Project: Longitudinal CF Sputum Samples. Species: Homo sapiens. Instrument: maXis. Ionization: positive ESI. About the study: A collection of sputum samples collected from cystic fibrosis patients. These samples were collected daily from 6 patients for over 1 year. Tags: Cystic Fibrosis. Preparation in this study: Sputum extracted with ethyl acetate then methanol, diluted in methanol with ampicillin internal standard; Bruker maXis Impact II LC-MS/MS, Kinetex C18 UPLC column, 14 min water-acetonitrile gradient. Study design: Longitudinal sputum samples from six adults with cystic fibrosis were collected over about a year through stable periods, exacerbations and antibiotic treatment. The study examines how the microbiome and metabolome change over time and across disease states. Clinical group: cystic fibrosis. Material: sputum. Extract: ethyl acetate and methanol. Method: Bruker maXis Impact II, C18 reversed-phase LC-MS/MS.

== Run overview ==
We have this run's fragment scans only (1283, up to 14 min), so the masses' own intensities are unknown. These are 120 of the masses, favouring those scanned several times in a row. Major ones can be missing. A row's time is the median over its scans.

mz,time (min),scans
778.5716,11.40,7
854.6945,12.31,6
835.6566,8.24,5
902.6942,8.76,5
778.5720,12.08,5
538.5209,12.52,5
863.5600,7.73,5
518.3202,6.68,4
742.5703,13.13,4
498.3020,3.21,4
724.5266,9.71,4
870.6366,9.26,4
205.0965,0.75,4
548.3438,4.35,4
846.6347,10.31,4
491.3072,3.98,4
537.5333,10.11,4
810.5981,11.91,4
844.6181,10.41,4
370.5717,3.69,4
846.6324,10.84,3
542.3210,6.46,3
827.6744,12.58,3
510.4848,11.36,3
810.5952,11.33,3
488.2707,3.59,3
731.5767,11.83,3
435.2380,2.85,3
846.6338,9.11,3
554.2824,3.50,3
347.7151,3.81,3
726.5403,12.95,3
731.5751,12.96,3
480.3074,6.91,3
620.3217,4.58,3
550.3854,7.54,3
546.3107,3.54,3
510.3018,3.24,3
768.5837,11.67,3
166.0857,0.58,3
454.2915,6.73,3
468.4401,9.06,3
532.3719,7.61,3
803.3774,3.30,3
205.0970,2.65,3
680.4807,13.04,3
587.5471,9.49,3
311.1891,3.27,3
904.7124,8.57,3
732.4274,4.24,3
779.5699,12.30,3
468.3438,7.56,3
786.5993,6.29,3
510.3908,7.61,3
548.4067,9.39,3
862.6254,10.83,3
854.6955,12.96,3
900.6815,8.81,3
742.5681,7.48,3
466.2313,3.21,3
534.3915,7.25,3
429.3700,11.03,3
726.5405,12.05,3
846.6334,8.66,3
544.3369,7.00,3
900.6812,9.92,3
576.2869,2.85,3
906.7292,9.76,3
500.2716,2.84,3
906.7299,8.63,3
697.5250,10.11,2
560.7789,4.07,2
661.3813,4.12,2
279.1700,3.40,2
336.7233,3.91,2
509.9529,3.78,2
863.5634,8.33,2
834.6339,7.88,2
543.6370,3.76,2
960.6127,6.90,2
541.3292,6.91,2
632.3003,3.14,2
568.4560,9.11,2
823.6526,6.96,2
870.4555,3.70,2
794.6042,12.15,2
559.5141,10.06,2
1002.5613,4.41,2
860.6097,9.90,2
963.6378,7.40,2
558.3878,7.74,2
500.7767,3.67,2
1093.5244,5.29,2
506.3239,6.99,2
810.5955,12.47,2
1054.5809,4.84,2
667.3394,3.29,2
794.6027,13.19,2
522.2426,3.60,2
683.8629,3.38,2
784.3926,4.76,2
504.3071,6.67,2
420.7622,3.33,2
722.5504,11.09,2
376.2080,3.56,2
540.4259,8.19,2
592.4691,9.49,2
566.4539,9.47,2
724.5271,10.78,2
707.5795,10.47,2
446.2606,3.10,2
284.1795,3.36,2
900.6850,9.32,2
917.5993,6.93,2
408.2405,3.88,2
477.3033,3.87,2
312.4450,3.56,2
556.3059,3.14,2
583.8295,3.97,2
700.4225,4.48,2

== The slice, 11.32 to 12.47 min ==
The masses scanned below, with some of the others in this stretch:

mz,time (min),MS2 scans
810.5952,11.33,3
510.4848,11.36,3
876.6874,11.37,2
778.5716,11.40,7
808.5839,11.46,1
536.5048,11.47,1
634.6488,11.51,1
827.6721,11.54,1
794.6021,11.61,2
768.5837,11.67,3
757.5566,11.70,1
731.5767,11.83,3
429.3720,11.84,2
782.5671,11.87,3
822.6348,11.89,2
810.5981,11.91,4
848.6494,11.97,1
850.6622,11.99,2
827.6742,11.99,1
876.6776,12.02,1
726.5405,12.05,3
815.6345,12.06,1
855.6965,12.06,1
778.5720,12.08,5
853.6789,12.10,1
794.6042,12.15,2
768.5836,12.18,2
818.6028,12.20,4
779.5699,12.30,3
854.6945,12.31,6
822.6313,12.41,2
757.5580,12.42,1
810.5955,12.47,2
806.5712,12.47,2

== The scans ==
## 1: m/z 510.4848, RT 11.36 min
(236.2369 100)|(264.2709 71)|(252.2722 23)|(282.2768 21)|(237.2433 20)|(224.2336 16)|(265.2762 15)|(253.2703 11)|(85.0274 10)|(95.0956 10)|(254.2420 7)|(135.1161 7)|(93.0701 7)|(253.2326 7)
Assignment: A weak lead: Cer 32:1;O2, C32H63NO3, [M+H]+. A better scan would help confirm this. (p = 0.68).
Assigned peaks:
282.2768 = C18H36NO+
236.2369 = C16H30N+
135.1161 = C10H15+
93.0701 = C7H9+
85.0274 = C4H5O2+

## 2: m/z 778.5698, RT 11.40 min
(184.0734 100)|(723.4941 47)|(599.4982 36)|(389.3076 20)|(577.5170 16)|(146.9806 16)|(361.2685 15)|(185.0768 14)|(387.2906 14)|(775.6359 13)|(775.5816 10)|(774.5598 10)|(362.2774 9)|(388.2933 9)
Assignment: Ion formula C45H81NO7P+; adduct and structure open. A better scan would help confirm this.

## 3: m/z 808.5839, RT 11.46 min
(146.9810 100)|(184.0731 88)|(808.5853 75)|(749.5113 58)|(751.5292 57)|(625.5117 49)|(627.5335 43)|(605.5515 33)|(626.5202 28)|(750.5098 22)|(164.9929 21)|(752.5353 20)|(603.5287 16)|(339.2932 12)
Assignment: Best ion formula, uncertain: C46H83NO8P+. A better scan would help confirm this. (p = 0.87).
Assigned peaks:
808.5853 = precursor
749.5113 = C43H74O8P+ (C3H9N lost)
626.5202 = C41H70O4+•
625.5117 = C34H74O7P+
605.5515 = C42H71NO+•
603.5287 = C39H71O4+
164.9929 = C4H6O5P+

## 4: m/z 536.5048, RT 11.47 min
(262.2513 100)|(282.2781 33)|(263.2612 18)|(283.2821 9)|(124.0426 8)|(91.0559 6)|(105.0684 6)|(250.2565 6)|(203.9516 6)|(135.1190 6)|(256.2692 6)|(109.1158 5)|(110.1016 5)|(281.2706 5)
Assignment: A weak lead: Cer 34:2;O2, C34H65NO3, [M+H]+. A better scan would help confirm this. (p = 0.67).
Assigned peaks:
282.2781 = C18H36NO+
262.2513 = C18H32N+
105.0684 = C8H9+

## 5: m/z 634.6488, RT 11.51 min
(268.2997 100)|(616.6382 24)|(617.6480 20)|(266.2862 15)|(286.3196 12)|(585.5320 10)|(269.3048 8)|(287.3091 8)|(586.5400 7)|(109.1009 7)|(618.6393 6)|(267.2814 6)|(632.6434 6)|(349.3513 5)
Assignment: Likely formula C42H83NO2 ([M+H]+, ion C42H84NO2+). (p = 0.83).
Assigned peaks:
616.6382 = C42H82NO+ (H2O lost)
268.2997 = C18H38N+
109.1009 = C8H13+

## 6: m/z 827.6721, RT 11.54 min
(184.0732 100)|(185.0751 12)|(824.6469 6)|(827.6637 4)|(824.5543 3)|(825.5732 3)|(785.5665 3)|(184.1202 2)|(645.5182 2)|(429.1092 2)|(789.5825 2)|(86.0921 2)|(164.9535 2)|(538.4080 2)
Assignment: A weak lead: PC O-40:3, C48H92NO7P, [M+H]+. What was isolated is the M+1 isotope of that ion. (p = 0.65)

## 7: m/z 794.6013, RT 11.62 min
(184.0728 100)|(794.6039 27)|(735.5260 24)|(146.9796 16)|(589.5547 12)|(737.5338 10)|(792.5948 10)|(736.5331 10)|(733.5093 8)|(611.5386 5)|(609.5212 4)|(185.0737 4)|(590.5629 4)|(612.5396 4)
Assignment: Likely formula C46H84NO7P ([M+H]+, ion C46H85NO7P+). (p = 0.77). Likely class: Glycerophospholipids. A better scan would help confirm this.
Assigned peaks:
794.6039 = precursor
737.5338 = C42H76NO7P+•
735.5260 = C43H76O7P+ (C3H9N lost)

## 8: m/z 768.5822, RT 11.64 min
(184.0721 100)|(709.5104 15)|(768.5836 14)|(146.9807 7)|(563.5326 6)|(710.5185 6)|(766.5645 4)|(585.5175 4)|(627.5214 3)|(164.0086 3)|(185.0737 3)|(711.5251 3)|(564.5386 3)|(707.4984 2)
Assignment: Best ion formula, uncertain: C44H81NO7P+. What was isolated is the M+2 isotope of that ion. (p = 0.75)

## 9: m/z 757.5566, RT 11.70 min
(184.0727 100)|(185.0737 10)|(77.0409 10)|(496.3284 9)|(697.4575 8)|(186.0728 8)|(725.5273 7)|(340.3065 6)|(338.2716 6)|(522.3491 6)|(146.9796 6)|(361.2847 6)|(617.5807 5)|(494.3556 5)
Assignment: A weak lead: PC 34:3, C42H78NO8P, [M+H]+. What was isolated is the M+1 isotope of that ion. (p = 0.69)

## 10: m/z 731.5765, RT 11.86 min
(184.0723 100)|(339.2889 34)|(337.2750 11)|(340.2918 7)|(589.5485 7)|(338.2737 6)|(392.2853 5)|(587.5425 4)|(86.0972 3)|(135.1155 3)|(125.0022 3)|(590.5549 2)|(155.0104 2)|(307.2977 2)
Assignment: Ion formula C41H81NO7P+; adduct and structure open. (p = 0.97) Likely class: Glycerophospholipids. What was isolated is the M+1 isotope of that ion.

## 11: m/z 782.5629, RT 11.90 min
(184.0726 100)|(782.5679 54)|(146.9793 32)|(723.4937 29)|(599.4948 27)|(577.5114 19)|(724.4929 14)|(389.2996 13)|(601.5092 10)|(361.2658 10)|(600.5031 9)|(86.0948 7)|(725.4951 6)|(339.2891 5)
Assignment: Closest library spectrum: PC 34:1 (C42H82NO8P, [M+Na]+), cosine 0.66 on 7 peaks; too weak to name it. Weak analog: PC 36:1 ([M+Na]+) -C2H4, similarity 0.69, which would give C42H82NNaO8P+.

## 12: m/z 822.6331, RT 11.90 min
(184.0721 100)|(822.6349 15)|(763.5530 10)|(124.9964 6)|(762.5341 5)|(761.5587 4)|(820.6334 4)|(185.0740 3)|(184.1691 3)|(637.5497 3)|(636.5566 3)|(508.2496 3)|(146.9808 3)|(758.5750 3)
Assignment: Likely formula C48H88NO7P ([M+H]+, ion C48H89NO7P+). A better scan would help confirm this. (p = 0.90)

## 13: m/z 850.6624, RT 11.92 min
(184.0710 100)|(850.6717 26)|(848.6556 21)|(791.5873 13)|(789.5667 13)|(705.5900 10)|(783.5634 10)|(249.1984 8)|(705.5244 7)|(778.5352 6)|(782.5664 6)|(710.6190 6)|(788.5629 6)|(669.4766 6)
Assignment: Ion formula C50H93NO7P+; adduct and structure open. A better scan would help confirm this.

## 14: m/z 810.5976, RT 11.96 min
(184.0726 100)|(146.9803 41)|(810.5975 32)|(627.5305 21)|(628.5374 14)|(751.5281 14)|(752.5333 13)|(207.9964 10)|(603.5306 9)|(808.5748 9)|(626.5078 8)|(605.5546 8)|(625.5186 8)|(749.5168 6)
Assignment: Likely formula C46H84NO8P ([M+H]+, ion C46H85NO8P+). (p = 0.75). Likely class: Glycerophospholipids.
Assigned peaks:
810.5975 = precursor
752.5333 = C43H77O8P+•
628.5374 = C37H75NO4P+
627.5305 = C41H71O4+
603.5306 = C39H71O4+

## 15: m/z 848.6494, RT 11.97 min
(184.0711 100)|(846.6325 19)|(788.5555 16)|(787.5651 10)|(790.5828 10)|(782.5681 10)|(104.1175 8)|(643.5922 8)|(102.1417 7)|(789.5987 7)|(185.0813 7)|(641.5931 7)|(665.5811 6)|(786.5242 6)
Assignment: Best ion formula, uncertain: C50H91NO7P+. (p = 0.58)

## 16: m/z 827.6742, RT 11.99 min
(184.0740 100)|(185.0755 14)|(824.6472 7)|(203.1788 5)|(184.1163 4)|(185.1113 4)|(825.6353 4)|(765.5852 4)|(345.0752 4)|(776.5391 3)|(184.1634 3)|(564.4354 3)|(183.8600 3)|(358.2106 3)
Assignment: A weak lead: PC O-40:3, C48H92NO7P, [M+H]+. What was isolated is the M+1 isotope of that ion. (p = 0.55)

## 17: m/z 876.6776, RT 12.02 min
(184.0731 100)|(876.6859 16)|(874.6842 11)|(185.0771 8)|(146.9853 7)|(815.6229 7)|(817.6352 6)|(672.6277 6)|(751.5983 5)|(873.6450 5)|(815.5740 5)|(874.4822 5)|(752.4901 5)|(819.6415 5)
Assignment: Best ion formula, uncertain: C50H96NNaO7P+. (p = 0.56).
Assigned peaks:
815.6229 = C48H89NaO6P+ (C2H7NO lost)

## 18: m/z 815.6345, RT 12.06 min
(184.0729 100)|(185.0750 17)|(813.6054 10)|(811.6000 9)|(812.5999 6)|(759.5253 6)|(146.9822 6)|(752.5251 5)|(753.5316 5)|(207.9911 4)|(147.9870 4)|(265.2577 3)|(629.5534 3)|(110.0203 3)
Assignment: Likely the lipid PC 38:2 (C46H88NO8P, [M+H]+). What was isolated is the M+1 isotope of that ion. (p = 0.87)

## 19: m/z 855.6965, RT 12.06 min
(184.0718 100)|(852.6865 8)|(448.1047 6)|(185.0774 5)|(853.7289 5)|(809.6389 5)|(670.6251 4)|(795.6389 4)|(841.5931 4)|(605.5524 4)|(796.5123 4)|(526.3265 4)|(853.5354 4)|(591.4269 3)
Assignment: Best ion formula, uncertain: C49H96N2O7P+.
Assigned peaks:
809.6389 = C48H90O7P+ (CH6N2 lost)

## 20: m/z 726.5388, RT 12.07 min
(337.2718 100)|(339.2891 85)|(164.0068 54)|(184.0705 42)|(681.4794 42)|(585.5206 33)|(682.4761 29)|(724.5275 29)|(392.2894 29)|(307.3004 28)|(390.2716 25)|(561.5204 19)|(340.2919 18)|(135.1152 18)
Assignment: Ion formula C41H77NO7P+; adduct and structure open. (p = 0.93). Likely class: Glycerophospholipids. A better scan would help confirm this.
Assigned peaks:
682.4761 = C38H69NO7P+ (C3H8 lost)
681.4794 = C39H70O7P+ (C2H7N lost)
585.5206 = C39H69O3+
561.5204 = C37H69O3+
392.2894 = C20H43NO4P+
339.2891 = C21H39O3+
337.2718 = C21H37O3+
135.1152 = C10H15+

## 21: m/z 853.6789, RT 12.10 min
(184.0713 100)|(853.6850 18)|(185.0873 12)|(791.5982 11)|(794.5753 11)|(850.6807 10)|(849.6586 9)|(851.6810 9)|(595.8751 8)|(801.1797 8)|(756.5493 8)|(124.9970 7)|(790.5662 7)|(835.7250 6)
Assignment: Best ion formula, uncertain: C49H94N2O7P+. (p = 0.75).
Assigned peaks:
791.5982 = C46H84N2O6P+
124.9970 = C4HN2O3+

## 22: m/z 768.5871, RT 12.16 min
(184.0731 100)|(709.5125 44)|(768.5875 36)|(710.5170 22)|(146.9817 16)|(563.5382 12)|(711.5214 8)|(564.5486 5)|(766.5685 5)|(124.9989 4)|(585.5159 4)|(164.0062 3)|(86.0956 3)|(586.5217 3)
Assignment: Best ion formula, uncertain: C44H83NO7P+. A better scan would help confirm this. (p = 0.71).
Assigned peaks:
768.5875 = precursor
709.5125 = C41H74O7P+ (C3H9N lost)
564.5486 = C40H70N+
563.5382 = C37H71O3+

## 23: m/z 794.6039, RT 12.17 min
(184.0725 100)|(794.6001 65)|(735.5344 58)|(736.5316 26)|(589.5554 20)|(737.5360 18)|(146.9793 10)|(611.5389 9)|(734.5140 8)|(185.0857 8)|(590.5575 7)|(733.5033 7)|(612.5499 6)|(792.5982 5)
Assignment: Best ion formula, uncertain: C46H85NO7P+. (p = 0.65)

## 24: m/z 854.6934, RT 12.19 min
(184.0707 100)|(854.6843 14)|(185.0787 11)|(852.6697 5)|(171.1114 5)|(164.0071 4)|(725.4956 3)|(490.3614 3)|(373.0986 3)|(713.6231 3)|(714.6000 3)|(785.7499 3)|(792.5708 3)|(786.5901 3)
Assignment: Best ion formula, uncertain: C50H97NO7P+. A better scan would help confirm this.

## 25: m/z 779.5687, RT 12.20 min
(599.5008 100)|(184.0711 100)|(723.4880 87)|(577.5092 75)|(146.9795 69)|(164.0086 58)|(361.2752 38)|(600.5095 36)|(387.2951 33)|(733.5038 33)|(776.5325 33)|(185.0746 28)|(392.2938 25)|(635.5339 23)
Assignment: Best ion formula, uncertain: C44H80N2O7P+. This ion alone may not settle the call. (p = 0.61).
Assigned peaks:
733.5038 = C42H72NO7P+•
392.2938 = C27H38NO+

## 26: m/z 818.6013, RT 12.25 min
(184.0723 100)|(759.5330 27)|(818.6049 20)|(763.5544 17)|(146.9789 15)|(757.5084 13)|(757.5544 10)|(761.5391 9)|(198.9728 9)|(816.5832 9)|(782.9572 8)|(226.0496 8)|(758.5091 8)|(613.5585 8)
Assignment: A weak lead: PC O-40:7, C48H84NO7P, [M+H]+. (p = 0.58).
Assigned peaks:
818.6049 = precursor
226.0496 = C13H8NO3+

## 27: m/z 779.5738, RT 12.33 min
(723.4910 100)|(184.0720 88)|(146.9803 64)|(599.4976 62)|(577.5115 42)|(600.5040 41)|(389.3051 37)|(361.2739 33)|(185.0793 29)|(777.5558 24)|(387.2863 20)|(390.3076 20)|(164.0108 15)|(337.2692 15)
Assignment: Best ion formula, uncertain: C45H81NO7P+. What was isolated is the M+1 isotope of that ion.

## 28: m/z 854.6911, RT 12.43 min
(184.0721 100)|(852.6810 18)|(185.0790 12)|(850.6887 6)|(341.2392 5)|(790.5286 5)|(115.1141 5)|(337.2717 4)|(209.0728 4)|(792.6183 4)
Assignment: A weak lead: PC O-42:4, C50H94NO7P, [M+H]+. What was isolated is the M+2 isotope of that ion. (p = 0.53)

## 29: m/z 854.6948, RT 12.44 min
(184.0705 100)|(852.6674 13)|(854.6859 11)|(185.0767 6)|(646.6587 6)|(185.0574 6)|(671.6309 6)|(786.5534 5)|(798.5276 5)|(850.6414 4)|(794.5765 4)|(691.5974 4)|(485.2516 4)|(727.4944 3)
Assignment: Best ion formula, uncertain: C50H97NO7P+. A better scan would help confirm this.

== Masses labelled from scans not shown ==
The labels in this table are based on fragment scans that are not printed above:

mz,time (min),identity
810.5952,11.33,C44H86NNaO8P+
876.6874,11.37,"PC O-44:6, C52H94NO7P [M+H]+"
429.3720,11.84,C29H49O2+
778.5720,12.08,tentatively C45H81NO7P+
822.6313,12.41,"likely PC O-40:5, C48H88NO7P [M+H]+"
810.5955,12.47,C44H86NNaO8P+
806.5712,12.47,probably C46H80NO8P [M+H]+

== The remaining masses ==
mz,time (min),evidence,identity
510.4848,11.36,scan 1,"tentatively Cer 32:1;O2, C32H63NO3 [M+H]+"
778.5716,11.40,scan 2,probably C45H81NO7P+
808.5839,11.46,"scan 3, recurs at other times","tentatively C46H83NO8P+ (perhaps background, or a peak's tail)"
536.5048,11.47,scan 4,"tentatively Cer 34:2;O2, C34H65NO3 [M+H]+"
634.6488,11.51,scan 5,probably C42H83NO2 [M+H]+
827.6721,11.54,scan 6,perhaps an isotope peak of C48H93NO7P+
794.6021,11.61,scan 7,probably C46H84NO7P [M+H]+
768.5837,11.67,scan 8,perhaps an isotope peak of C44H81NO7P+
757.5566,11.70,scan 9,perhaps an isotope peak of C42H79NO8P+
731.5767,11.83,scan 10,perhaps an isotope peak of C41H81NO7P+
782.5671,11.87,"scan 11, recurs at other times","unassigned (perhaps background, or a peak's tail)"
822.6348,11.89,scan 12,probably C48H88NO7P [M+H]+
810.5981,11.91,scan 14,probably C46H84NO8P [M+H]+
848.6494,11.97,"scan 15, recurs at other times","tentatively C50H91NO7P+ (perhaps background, or a peak's tail)"
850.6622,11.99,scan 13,probably C50H93NO7P+
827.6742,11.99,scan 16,perhaps an isotope peak of C48H93NO7P+
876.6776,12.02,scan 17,tentatively C50H96NNaO7P+
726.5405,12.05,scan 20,probably C41H77NO7P+
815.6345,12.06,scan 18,perhaps an isotope peak of C46H89NO8P+
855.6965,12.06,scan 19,tentatively C49H96N2O7P+
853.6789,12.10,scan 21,tentatively C49H94N2O7P+
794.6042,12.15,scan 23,tentatively C46H85NO7P+
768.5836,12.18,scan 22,tentatively C44H83NO7P+
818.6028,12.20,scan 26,"tentatively PC O-40:7, C48H84NO7P [M+H]+"
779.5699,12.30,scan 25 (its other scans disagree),tentatively C44H80N2O7P+
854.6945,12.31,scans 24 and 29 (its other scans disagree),tentatively C50H97NO7P+
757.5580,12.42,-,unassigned